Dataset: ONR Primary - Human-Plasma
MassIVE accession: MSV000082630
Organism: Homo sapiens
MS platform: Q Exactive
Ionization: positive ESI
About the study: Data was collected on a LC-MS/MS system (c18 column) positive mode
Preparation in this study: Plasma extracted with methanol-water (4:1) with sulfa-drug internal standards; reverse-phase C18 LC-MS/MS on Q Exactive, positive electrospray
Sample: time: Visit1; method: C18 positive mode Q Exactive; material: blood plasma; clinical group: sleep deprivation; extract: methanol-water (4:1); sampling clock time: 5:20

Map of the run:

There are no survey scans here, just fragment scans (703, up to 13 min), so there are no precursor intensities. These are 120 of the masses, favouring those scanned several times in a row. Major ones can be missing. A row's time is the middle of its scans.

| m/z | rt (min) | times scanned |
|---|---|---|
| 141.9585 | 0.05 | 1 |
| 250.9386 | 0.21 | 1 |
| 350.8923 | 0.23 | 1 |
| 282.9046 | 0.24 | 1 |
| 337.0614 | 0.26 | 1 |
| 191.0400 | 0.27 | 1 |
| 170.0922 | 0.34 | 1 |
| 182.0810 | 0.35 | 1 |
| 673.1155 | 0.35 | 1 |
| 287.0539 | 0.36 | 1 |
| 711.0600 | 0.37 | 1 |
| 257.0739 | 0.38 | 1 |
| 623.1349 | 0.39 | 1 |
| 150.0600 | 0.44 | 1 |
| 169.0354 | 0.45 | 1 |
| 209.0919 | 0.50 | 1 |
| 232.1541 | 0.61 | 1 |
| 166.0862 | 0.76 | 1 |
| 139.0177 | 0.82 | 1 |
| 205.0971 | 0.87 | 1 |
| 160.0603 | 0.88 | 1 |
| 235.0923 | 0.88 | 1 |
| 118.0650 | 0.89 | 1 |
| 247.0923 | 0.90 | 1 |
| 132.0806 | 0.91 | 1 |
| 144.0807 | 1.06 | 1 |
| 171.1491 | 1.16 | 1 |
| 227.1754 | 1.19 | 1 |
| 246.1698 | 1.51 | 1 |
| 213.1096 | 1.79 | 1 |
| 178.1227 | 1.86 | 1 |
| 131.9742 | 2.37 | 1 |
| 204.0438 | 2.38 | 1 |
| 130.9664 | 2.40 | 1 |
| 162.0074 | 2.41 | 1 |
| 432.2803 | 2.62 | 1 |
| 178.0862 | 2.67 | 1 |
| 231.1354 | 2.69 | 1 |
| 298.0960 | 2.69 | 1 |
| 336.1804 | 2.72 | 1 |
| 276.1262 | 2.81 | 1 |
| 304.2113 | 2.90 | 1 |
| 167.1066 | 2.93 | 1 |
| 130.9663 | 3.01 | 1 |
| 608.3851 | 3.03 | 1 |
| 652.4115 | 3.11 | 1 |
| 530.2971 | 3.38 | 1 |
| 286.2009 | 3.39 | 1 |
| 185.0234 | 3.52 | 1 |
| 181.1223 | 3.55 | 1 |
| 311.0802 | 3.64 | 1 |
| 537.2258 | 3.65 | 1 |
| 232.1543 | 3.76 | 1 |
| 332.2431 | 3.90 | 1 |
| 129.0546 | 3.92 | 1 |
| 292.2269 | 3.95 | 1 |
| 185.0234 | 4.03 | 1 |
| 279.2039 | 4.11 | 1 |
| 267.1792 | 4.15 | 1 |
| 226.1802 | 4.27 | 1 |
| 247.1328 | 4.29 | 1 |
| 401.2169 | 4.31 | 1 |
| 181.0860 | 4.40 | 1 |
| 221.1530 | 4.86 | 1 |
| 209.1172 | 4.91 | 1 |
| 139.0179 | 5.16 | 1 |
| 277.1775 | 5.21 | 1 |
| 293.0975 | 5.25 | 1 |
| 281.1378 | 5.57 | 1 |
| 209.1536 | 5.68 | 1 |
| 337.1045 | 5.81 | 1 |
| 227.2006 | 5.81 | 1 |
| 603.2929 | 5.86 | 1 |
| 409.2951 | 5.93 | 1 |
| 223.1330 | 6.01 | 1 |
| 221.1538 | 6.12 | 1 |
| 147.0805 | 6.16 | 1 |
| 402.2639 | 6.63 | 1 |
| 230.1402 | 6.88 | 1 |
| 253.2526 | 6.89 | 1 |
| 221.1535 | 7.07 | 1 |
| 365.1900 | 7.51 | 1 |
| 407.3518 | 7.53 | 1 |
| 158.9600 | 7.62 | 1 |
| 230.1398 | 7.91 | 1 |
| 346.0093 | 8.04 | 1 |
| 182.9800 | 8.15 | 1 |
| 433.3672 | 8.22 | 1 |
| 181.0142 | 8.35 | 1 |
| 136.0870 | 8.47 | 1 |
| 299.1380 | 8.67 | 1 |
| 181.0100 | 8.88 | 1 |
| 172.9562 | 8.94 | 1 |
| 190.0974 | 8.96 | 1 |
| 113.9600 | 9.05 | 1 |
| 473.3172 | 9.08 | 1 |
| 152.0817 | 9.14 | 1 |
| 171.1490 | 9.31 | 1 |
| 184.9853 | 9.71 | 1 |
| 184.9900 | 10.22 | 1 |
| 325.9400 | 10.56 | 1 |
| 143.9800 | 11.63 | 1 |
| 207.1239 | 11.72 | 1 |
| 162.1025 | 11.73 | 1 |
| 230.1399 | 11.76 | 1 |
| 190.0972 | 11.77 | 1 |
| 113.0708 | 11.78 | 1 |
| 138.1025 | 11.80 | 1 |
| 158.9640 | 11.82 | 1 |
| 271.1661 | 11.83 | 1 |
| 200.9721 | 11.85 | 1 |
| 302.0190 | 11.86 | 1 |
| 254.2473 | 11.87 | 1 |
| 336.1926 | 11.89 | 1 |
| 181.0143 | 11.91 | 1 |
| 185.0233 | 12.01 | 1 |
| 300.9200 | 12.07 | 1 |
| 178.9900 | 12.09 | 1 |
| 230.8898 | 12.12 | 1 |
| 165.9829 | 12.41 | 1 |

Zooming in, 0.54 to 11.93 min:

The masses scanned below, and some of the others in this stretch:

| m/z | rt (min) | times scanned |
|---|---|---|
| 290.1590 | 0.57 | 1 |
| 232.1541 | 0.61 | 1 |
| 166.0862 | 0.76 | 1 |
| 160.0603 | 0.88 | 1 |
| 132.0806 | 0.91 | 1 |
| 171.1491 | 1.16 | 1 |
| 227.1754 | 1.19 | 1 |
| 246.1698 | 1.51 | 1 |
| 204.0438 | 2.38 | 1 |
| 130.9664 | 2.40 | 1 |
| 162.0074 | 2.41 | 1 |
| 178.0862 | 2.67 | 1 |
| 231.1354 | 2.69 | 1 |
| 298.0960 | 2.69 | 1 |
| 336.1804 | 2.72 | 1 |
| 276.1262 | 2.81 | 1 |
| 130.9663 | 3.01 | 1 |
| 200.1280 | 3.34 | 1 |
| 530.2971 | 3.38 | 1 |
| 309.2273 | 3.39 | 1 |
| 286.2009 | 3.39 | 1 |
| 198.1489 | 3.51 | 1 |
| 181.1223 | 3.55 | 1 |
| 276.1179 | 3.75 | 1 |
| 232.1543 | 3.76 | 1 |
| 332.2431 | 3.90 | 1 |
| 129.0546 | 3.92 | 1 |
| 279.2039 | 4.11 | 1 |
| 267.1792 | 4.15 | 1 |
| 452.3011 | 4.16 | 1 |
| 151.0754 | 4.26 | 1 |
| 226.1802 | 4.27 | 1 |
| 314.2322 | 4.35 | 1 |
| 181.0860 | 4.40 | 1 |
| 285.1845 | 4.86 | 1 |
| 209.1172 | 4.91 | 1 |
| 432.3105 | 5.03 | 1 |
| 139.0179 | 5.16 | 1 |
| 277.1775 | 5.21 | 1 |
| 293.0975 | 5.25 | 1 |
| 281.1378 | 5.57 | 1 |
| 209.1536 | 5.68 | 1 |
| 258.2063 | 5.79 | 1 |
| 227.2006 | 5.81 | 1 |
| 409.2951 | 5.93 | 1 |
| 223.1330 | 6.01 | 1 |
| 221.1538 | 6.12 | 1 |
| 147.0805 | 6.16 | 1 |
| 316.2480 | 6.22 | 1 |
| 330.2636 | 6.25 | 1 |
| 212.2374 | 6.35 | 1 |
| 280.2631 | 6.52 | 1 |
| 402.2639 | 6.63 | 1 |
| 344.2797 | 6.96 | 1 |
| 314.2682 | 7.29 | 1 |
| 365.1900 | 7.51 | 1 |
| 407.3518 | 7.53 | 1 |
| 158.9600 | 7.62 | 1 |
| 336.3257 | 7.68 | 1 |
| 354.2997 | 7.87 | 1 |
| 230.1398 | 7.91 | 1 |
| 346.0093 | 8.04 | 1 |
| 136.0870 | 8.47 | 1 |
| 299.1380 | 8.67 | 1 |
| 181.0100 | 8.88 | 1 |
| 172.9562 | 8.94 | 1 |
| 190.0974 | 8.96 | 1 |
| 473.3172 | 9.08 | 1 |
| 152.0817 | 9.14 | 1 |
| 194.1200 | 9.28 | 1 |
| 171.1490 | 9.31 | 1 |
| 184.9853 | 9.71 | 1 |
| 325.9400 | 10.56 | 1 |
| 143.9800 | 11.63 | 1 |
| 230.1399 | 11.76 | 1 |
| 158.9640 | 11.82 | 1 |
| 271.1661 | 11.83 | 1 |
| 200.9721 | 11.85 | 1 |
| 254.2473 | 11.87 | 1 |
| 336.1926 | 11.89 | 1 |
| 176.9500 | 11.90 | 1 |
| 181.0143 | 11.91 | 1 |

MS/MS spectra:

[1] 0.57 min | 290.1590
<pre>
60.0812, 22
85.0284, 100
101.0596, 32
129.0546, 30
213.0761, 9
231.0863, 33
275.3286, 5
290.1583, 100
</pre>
Tentatively the lipid CAR 6:1;O2 (C13H23NO6, [M+H]+). Estimated probability 0.72.
Peak assignments:
  60.0812 = C3H10N+
  85.0284 = C4H5O2+
  101.0596 = C5H9O2+ loss of C8H15NO4
  129.0546 = C6H9O3+ loss of C7H15NO3
  213.0761 = C10H13O5+
  231.0863 = C10H15O6+ loss of C3H9N
  290.1583 = precursor

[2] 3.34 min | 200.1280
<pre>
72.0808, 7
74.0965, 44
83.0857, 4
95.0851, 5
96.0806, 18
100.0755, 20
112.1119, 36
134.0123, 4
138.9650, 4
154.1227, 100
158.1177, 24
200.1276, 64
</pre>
Ion C10H18NO3+, likely [M+H]+ of C10H17NO3; structure open. Estimated probability 0.96.
Peak assignments:
  72.0808 = C4H10N+ loss of C6H8O3
  74.0965 = C4H12N+ loss of C6H6O3
  95.0851 = C7H11+ loss of C3H7NO3
  96.0806 = C6H10N+ loss of C4H8O3
  100.0755 = C5H10NO+ loss of C5H8O2
  112.1119 = C7H14N+ loss of C3H4O3
  154.1227 = C9H16NO+ loss of CH2O2
  158.1177 = C8H16NO2+ loss of C2H2O
  200.1276 = precursor
Candidates for C10H17NO3 [M+H]+, with the chance of each:
  CC(=O)CC(C)=NC(C(=O)O)C(C)C (in silico): 0.15
  none of these: 0.85

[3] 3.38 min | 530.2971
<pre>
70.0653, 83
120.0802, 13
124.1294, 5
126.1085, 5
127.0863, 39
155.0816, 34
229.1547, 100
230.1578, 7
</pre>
Composition C27H40N5O6+; not identified further. Estimated probability 1.00. Likely class: Polypeptides.
Peak assignments:
  70.0653 = C4H8N+
  120.0802 = C8H10N+
  127.0863 = C6H11N2O+
  155.0816 = C7H11N2O2+
  229.1547 = C11H21N2O3+

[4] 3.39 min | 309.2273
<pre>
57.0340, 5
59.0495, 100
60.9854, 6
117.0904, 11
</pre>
Ion C15H33O6+, likely [M+H]+ of C15H32O6; structure open. Estimated probability 1.00.
Peak assignments:
  57.0340 = C3H5O+
  59.0495 = C3H7O+
  117.0904 = C6H13O2+ loss of C9H20O4
Candidates for C15H32O6 [M+H]+, with the chance of each:
  PPG (5), CC(O)COC(C)COC(C)COC(C)COC(C)CO: 0.28
  CC(O)COCC(C)OC(C)COCC(C)OC(C)CO: 0.08
  CC(O)COC(C)COCC(C)OCC(C)OCC(C)O: 0.04
  OCCCOCCCOCCCOCCCOCCCO: 0.03
  none of these: 0.57

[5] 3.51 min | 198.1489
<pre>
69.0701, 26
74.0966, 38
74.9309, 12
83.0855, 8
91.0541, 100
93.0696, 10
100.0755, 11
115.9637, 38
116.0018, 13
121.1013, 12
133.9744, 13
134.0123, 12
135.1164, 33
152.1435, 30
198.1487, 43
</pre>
Composition C11H20NO2+; not identified further. Estimated probability 0.96.
Peak assignments:
  69.0701 = C5H9+ loss of C6H11NO2
  74.0966 = C4H12N+ loss of C7H8O2
  83.0855 = C6H11+ loss of C5H9NO2
  91.0541 = C7H7+
  93.0696 = C7H9+ loss of C4H11NO2
  100.0755 = C5H10NO+ loss of C6H10O
  121.1013 = C9H13+ loss of C2H7NO2
  135.1164 = C10H15+ loss of CH5NO2
  152.1435 = C10H18N+ loss of CH2O2
  198.1487 = precursor

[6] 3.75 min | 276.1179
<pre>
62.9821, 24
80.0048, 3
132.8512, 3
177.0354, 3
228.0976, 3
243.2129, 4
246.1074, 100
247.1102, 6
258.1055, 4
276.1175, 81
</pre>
Neutral losses: CH2O to 246.1074. Ranked ion formulas (unconfirmed): C10H18N3O6+ 0.35.

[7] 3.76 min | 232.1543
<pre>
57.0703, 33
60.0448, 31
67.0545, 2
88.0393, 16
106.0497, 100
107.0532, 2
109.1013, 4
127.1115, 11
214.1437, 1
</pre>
[M+H]+ of Ser-C8:0 (C11H21NO4); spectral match. CCCCCCCC(=O)NC(CO)C(=O)O.
Peak assignments:
  57.0703 = C4H9+ loss of C7H13NO4
  60.0448 = C2H6NO+ loss of C9H16O3
  67.0545 = C5H7+ loss of C6H15NO4
  88.0393 = C3H6NO2+ loss of C8H16O2
  106.0497 = C3H8NO3+ loss of C8H14O
  109.1013 = C8H13+ loss of C3H9NO4
  127.1115 = C8H15O+ loss of C3H7NO3
  214.1437 = C11H20NO3+ loss of H2O

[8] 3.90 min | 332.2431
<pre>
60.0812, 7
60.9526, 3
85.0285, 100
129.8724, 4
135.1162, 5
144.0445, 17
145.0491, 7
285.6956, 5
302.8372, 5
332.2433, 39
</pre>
Level 3: CAR 10:0;O | C17H33NO5 | [M+H]+. The places of the oxygens and of any double bond are not determined.
Peak assignments:
  60.0812 = C3H10N+
  85.0285 = C4H5O2+
  135.1162 = C10H15+
  332.2433 = precursor

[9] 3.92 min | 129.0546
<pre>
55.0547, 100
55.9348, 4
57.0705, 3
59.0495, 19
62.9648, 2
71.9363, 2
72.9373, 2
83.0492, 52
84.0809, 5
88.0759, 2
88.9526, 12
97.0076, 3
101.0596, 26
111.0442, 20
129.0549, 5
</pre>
Composition C6H9O3+; not identified further. Estimated probability 1.00. Likely class: Lactones. Possibly formed in the source.
Peak assignments:
  55.0547 = C4H7+ loss of C2H2O3
  59.0495 = C3H7O+ loss of C3H2O2
  83.0492 = C5H7O+ loss of CH2O2
  101.0596 = C5H9O2+ loss of CO
  111.0442 = C6H7O2+ loss of H2O
  129.0549 = precursor

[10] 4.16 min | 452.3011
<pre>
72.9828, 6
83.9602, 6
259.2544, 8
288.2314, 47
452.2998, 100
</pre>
Ion formula probably C25H42NO6+. Estimated probability 0.54.
Peak assignments:
  288.2314 = C19H30NO+ loss of C6H12O5
  452.2998 = precursor

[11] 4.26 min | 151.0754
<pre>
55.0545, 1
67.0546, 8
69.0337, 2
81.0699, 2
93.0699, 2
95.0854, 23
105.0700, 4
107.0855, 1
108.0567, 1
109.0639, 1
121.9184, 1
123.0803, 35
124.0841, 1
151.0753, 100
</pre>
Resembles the [M+H]+ spectrum of 4-Methylcatechol (Cc1ccc(O)c(O)c1, m/z 125.0597); the precursor differs by +C2H2. That gives C9H10O2 ([M+H]+). Probably C2H2 more (two carbons and a double bond); the site is not known. The scaffold is a hypothesis.
Peak assignments:
  55.0545 = C4H7+ loss of C5H4O2
  67.0546 = C5H7+ loss of C4H4O2
  69.0337 = C4H5O+ loss of C5H6O
  81.0699 = C6H9+ loss of C3H2O2
  93.0699 = C7H9+ loss of C2H2O2
  95.0854 = C7H11+ loss of C2O2
  105.0700 = C8H9+ loss of CH2O2
  107.0855 = C8H11+ loss of CO2
  109.0639 = C7H9O+ loss of C2H2O
  123.0803 = C8H11O+ loss of CO
  151.0753 = precursor

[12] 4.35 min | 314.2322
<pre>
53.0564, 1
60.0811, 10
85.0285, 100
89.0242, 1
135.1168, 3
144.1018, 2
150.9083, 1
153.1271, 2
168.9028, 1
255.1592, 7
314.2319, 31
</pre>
C17H32NO4, seen as [M]+: CAR 10:1. The chain is known only by its carbons and double bonds.
Peak assignments:
  60.0811 = C3H10N+
  85.0285 = C4H5O2+
  135.1168 = C10H15+ loss of C7H17NO4
  153.1271 = C10H17O+ loss of C7H15NO3
  255.1592 = C14H23O4+ loss of C3H9N
  314.2319 = precursor

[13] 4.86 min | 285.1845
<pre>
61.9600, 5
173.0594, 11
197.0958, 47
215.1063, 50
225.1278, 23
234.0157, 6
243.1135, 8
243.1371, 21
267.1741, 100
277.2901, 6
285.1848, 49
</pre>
Composition C19H25O2+; not identified further. Estimated probability 0.99.
Peak assignments:
  173.0594 = C11H9O2+ loss of C8H16
  197.0958 = C14H13O+ loss of C5H12O
  215.1063 = C14H15O2+ loss of C5H10
  225.1278 = C16H17O+ loss of C3H8O
  243.1371 = C16H19O2+ loss of C3H6
  267.1741 = C19H23O+ loss of H2O
  285.1848 = precursor

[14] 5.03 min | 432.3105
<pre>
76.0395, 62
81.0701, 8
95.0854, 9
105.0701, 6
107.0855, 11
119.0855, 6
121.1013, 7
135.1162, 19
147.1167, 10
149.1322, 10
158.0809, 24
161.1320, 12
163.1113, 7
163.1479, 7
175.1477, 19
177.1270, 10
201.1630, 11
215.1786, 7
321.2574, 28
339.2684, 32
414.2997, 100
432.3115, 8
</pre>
Composition C26H42NO4+; not identified further. Estimated probability 1.00. Likely class: Steroids and steroid derivatives.
Peak assignments:
  76.0395 = C2H6NO2+
  81.0701 = C6H9+
  95.0854 = C7H11+
  105.0701 = C8H9+
  107.0855 = C8H11+
  119.0855 = C9H11+
  121.1013 = C9H13+
  135.1162 = C10H15+
  147.1167 = C11H15+
  149.1322 = C11H17+
  158.0809 = C7H12NO3+
  161.1320 = C12H17+
  163.1113 = C11H15O+
  163.1479 = C12H19+
  175.1477 = C13H19+
  177.1270 = C12H17O+
  201.1630 = C15H21+
  215.1786 = C16H23+
  321.2574 = C24H33+
  339.2684 = C24H35O+ loss of C2H7NO3
  414.2997 = C26H40NO3+ loss of H2O
  432.3115 = precursor

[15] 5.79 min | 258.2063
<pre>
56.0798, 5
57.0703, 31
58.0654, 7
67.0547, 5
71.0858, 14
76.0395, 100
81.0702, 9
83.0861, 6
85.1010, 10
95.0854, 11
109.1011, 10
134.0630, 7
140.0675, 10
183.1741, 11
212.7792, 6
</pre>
C14H27NO3, seen as [M+H]+. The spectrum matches N-Lauroylglycine, CCCCCCCCCCCC(=O)NCC(=O)O (MSI level 2). Chain isomers are possible.
Peak assignments:
  57.0703 = C4H9+
  67.0547 = C5H7+ loss of C9H21NO3
  71.0858 = C5H11+ loss of C9H17NO3
  76.0395 = C2H6NO2+ loss of C12H22O
  81.0702 = C6H9+ loss of C8H19NO3
  83.0861 = C6H11+ loss of C8H17NO3
  85.1010 = C6H13+ loss of C8H15NO3
  95.0854 = C7H11+ loss of C7H17NO3
  109.1011 = C8H13+ loss of C6H15NO3
  183.1741 = C12H23O+ loss of C2H5NO2

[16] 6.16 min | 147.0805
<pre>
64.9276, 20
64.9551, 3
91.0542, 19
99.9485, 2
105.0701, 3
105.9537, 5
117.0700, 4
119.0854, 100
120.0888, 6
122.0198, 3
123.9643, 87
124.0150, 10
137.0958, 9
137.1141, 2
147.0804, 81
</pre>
Composition C10H11O+; not identified further. Estimated probability 1.00.
Peak assignments:
  91.0542 = C7H7+ loss of C3H4O
  119.0854 = C9H11+ loss of CO
  147.0804 = precursor

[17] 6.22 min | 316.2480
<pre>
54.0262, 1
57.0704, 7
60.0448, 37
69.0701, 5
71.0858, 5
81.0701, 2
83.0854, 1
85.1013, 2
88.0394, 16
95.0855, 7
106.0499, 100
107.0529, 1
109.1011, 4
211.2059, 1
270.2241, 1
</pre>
[M+H]+ of C17H33NO4; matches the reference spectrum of N(C(=O)CCCCCCCCCCCCC)C(CO)C(=O)O. Chain isomers are possible.
Peak assignments:
  57.0704 = C4H9+
  60.0448 = C2H6NO+
  69.0701 = C5H9+
  71.0858 = C5H11+
  81.0701 = C6H9+
  83.0854 = C6H11+
  85.1013 = C6H13+
  88.0394 = C3H6NO2+
  95.0855 = C7H11+
  106.0499 = C3H8NO3+
  109.1011 = C8H13+
  211.2059 = C14H27O+ loss of C3H7NO3

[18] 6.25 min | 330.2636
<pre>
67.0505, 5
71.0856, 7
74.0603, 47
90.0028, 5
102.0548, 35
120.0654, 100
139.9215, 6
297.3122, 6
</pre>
Ion C18H36NO4+, likely [M+H]+ of C18H35NO4; structure open. Estimated probability 0.98.
Peak assignments:
  71.0856 = C5H11+
  74.0603 = C3H8NO+
  102.0548 = C4H8NO2+
  120.0654 = C4H10NO3+
Candidates for C18H35NO4 [M+H]+, with the chance of each:
  2-[2-hydroxyethyl(tetradecanoyl)amino]acetic acid, CCCCCCCCCCCCCC(=O)N(CCO)CC(=O)O: 0.43
  Thr-C14:0, CCCCCCCCCCCCCC(=O)NC(C(=O)O)C(C)O: 0.05
  none of these: 0.52

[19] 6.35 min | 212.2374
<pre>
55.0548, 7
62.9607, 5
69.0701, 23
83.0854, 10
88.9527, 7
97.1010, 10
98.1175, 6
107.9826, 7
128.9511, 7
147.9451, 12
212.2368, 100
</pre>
Composition C14H30N+; not identified further. Estimated probability 1.00.
Peak assignments:
  55.0548 = C4H7+ loss of C10H23N
  69.0701 = C5H9+ loss of C9H21N
  83.0854 = C6H11+ loss of C8H19N
  97.1010 = C7H13+ loss of C7H17N
  212.2368 = precursor

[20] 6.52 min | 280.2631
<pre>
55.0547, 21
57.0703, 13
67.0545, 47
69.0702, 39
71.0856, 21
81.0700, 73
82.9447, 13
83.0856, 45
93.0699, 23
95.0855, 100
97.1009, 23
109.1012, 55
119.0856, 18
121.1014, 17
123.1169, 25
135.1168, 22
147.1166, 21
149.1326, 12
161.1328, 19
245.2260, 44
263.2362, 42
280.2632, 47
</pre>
Composition C18H34NO+; not identified further. Estimated probability 1.00.
Peak assignments:
  55.0547 = C4H7+
  57.0703 = C4H9+
  67.0545 = C5H7+
  69.0702 = C5H9+
  71.0856 = C5H11+
  81.0700 = C6H9+ loss of C12H25NO
  83.0856 = C6H11+ loss of C12H23NO
  93.0699 = C7H9+ loss of C11H25NO
  95.0855 = C7H11+ loss of C11H23NO
  97.1009 = C7H13+ loss of C11H21NO
  109.1012 = C8H13+ loss of C10H21NO
  119.0856 = C9H11+
  121.1014 = C9H13+ loss of C9H21NO
  123.1169 = C9H15+ loss of C9H19NO
  135.1168 = C10H15+ loss of C8H19NO
  147.1166 = C11H15+
  149.1326 = C11H17+ loss of C7H17NO
  245.2260 = C18H29+ loss of H2O + NH3
  263.2362 = C18H31O+ loss of NH3
  280.2632 = precursor

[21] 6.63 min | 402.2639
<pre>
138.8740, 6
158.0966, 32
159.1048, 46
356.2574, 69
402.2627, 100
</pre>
Composition C24H36NO4+; not identified further. Estimated probability 0.98.
Peak assignments:
  158.0966 = C11H12N+
  159.1048 = C11H13N+•
  356.2574 = C23H34NO2+ loss of CH2O2
  402.2627 = precursor
Candidates for C24H35NO4 [M+H]+, with the chance of each:
  Aspochalasin J, CC1=CC2C=C(C)C(C)C3C(CC(C)C)NC(=O)C23OC(=O)C=CC(O)CCC1: 0.12
  CC(C)CON=CC12CC3C(C)CCC3C3(C=O)CC1C=C(C(C)C)C23C(=O)O: 0.04
  none of these: 0.84

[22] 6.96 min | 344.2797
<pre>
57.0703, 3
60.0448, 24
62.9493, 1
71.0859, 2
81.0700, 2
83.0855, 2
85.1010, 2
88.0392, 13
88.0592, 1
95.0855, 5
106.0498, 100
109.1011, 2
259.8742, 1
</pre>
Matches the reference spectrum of Ser-C16:0. Formula C19H37NO4, ion [M+H]+, structure CCCCCCCCCCCCCCCC(=O)NC(CO)C(=O)O. Chain isomers are possible.
Peak assignments:
  57.0703 = C4H9+
  60.0448 = C2H6NO+
  71.0859 = C5H11+
  81.0700 = C6H9+
  83.0855 = C6H11+
  85.1010 = C6H13+
  88.0392 = C3H6NO2+
  95.0855 = C7H11+
  106.0498 = C3H8NO3+
  109.1011 = C8H13+

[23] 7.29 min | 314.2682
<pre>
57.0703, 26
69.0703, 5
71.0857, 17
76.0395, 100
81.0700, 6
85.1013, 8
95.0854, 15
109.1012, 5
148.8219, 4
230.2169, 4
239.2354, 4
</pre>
Level 2: N-palmitoylglycine | C18H35NO3 | [M+H]+ | C(CCCCCCCCC)CCCCCC(=O)NCC(=O)O The spectrum does not place double bonds or branches.
Peak assignments:
  57.0703 = C4H9+
  69.0703 = C5H9+
  71.0857 = C5H11+
  76.0395 = C2H6NO2+
  81.0700 = C6H9+
  85.1013 = C6H13+
  95.0854 = C7H11+
  109.1012 = C8H13+

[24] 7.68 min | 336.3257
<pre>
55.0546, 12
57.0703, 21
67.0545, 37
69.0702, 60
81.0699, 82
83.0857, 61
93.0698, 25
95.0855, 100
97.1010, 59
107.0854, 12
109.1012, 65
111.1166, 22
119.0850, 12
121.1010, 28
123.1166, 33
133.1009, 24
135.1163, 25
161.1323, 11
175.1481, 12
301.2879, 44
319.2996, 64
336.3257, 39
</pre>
Ion C22H42NO+, likely [M+H]+ of C22H41NO; structure open. Estimated probability 0.93.
Peak assignments:
  55.0546 = C4H7+
  57.0703 = C4H9+
  67.0545 = C5H7+
  69.0702 = C5H9+
  81.0699 = C6H9+
  83.0857 = C6H11+
  93.0698 = C7H9+
  95.0855 = C7H11+
  97.1010 = C7H13+
  107.0854 = C8H11+
  109.1012 = C8H13+
  111.1166 = C8H15+
  119.0850 = C9H11+
  121.1010 = C9H13+
  123.1166 = C9H15+
  133.1009 = C10H13+
  135.1163 = C10H15+
  161.1323 = C12H17+
  175.1481 = C13H19+
  301.2879 = C22H37+ loss of H2O + NH3
  319.2996 = C22H39O+ loss of NH3
  336.3257 = precursor

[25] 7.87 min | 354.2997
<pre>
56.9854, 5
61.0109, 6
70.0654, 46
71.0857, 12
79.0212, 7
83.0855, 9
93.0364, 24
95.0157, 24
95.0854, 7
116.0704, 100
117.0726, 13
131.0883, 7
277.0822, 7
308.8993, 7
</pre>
[M+H]+ of C21H39NO3; a weak lead is N-Palmitoyl proline, CCCCCCCCCCCCCCCC(=O)N1CCCC1C(=O)O or something close to it. Estimated probability 0.59.
Peak assignments:
  70.0654 = C4H8N+
  71.0857 = C5H11+
  83.0855 = C6H11+
  95.0854 = C7H11+
  116.0704 = C5H10NO2+

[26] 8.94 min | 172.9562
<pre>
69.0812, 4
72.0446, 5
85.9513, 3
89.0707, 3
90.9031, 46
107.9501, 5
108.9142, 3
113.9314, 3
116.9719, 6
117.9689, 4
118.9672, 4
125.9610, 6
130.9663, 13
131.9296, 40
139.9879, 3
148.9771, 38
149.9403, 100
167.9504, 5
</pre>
Reads as inorganic or metal-containing ion. Estimated probability 0.80.

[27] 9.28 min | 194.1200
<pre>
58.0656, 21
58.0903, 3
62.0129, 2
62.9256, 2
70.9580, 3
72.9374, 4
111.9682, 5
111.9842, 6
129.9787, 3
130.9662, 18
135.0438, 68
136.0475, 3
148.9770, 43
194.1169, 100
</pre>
Ion C11H16NO2+, likely [M+H]+ of C11H15NO2; structure open. Estimated probability 0.87.
Peak assignments:
  58.0656 = C3H8N+ loss of C8H8O2
  135.0438 = C8H7O2+ loss of C3H9N
  194.1169 = precursor
Candidates for C11H15NO2 [M+H]+, with the chance of each:
  Butyl 4-aminobenzoate, CCCCOC(=O)c1ccc(N)cc1: 0.07
  CNC(C)Cc1cccc(C(=O)O)c1 (in silico): 0.03
  1,3-Benzodioxolylbutanamine, CCC(N)Cc1ccc2c(c1)OCO2: 0.03
  none of these: 0.87

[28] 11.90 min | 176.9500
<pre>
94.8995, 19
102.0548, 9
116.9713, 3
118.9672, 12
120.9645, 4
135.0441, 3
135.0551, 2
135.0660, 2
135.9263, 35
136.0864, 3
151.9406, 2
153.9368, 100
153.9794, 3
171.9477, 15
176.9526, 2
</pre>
Reads as inorganic or metal-containing ion. Estimated probability 0.80.

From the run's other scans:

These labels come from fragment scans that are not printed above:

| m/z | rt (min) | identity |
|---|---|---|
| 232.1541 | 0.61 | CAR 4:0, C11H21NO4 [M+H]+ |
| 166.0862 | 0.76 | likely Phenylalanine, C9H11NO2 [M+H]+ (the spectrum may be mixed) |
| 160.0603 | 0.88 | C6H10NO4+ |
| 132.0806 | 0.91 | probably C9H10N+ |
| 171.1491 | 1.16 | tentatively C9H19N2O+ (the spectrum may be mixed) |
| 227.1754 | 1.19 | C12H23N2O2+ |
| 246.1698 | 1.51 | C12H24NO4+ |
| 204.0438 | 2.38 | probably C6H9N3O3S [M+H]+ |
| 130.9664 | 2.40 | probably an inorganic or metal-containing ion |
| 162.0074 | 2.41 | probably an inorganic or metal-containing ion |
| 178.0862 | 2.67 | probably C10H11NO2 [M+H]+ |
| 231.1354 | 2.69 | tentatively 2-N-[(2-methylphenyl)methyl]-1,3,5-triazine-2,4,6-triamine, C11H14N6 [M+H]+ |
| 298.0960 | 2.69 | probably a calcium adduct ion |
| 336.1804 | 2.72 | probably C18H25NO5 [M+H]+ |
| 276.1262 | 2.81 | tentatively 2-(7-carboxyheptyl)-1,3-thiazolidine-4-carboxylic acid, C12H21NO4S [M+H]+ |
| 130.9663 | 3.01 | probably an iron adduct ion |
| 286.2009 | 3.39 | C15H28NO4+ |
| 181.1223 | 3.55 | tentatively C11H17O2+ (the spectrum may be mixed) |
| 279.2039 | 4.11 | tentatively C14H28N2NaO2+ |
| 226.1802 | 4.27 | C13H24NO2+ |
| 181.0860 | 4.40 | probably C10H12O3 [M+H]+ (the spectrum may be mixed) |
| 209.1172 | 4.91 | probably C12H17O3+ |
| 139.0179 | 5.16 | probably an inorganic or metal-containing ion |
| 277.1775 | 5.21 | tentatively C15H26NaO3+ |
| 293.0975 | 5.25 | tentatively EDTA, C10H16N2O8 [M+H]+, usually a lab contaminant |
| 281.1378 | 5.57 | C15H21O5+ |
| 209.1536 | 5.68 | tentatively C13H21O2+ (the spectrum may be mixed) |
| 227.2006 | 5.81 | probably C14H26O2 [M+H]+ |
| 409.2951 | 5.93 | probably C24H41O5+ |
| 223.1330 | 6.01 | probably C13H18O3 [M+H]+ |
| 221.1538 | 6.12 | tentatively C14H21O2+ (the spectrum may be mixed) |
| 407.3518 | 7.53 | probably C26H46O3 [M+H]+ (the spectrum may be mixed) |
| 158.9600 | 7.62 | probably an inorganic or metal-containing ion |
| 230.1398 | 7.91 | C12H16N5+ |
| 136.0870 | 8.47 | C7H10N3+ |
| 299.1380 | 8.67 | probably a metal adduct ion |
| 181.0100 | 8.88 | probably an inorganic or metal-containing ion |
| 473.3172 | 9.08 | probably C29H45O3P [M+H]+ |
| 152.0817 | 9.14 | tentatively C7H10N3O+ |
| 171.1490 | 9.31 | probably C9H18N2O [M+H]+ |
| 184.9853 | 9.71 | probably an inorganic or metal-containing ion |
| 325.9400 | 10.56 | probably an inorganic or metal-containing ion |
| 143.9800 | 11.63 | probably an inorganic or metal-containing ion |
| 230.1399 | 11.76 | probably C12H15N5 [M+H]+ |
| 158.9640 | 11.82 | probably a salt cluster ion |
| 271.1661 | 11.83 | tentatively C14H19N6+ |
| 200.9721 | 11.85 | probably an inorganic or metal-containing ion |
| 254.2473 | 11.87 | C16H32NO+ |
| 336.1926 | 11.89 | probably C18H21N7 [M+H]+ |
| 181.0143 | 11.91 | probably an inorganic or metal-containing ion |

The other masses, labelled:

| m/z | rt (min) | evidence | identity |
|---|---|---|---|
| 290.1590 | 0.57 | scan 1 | tentatively CAR 6:1;O2, C13H23NO6 [M+H]+ |
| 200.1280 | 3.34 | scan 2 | probably C10H17NO3 [M+H]+ |
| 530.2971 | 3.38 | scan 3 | C27H40N5O6+ |
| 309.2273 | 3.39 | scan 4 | probably C15H32O6 [M+H]+ |
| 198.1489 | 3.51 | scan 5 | C11H20NO2+ |
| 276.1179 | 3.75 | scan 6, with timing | probably [M+2Na-H]+ of the molecule that gives 232.1543 (putatively Ser-C8:0) |
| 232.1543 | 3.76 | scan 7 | putatively Ser-C8:0, C11H21NO4 [M+H]+ |
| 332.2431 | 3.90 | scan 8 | CAR 10:0;O, C17H33NO5 [M+H]+ |
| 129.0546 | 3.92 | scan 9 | C6H9O3+ |
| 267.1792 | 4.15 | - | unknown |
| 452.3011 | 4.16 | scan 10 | tentatively C25H42NO6+ |
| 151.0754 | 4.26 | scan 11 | probably C9H10O2 [M+H]+ |
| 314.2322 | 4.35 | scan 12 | putatively CAR 10:1, C17H32NO4 [M]+ |
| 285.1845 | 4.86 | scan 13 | C19H25O2+ |
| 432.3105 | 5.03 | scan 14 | C26H42NO4+ |
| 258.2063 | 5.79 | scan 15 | putatively N-Lauroylglycine or an isomer, C14H27NO3 [M+H]+ |
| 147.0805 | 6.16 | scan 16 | C10H11O+ |
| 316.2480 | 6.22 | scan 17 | putatively CCCCCCCCCCCCCC(=O)NC(CO)C(=O)O or an isomer, C17H33NO4 [M+H]+ |
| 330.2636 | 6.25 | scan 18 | probably C18H35NO4 [M+H]+ |
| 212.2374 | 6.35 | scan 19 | C14H30N+ |
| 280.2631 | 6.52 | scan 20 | C18H34NO+ |
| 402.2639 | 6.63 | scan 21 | C24H36NO4+ |
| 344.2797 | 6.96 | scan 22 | putatively Ser-C16:0 or an isomer, C19H37NO4 [M+H]+ |
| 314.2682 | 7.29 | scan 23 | putatively N-palmitoylglycine or an isomer, C18H35NO3 [M+H]+ |
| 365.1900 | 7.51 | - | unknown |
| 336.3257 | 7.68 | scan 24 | probably C22H41NO [M+H]+ |
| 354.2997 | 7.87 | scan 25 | tentatively N-Palmitoyl proline or an isomer, C21H39NO3 [M+H]+ |
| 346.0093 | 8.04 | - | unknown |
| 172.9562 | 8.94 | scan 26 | probably an inorganic or metal-containing ion |
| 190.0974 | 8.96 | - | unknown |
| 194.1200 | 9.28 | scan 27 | probably C11H15NO2 [M+H]+ |
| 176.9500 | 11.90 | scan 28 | probably an inorganic or metal-containing ion |

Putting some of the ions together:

- At 3.76 min, 2 masses probably come from one molecule, putatively Ser-C8:0 (C11H21NO4): 232.1543 [M+H]+ and 276.1179 [M+2Na-H]+.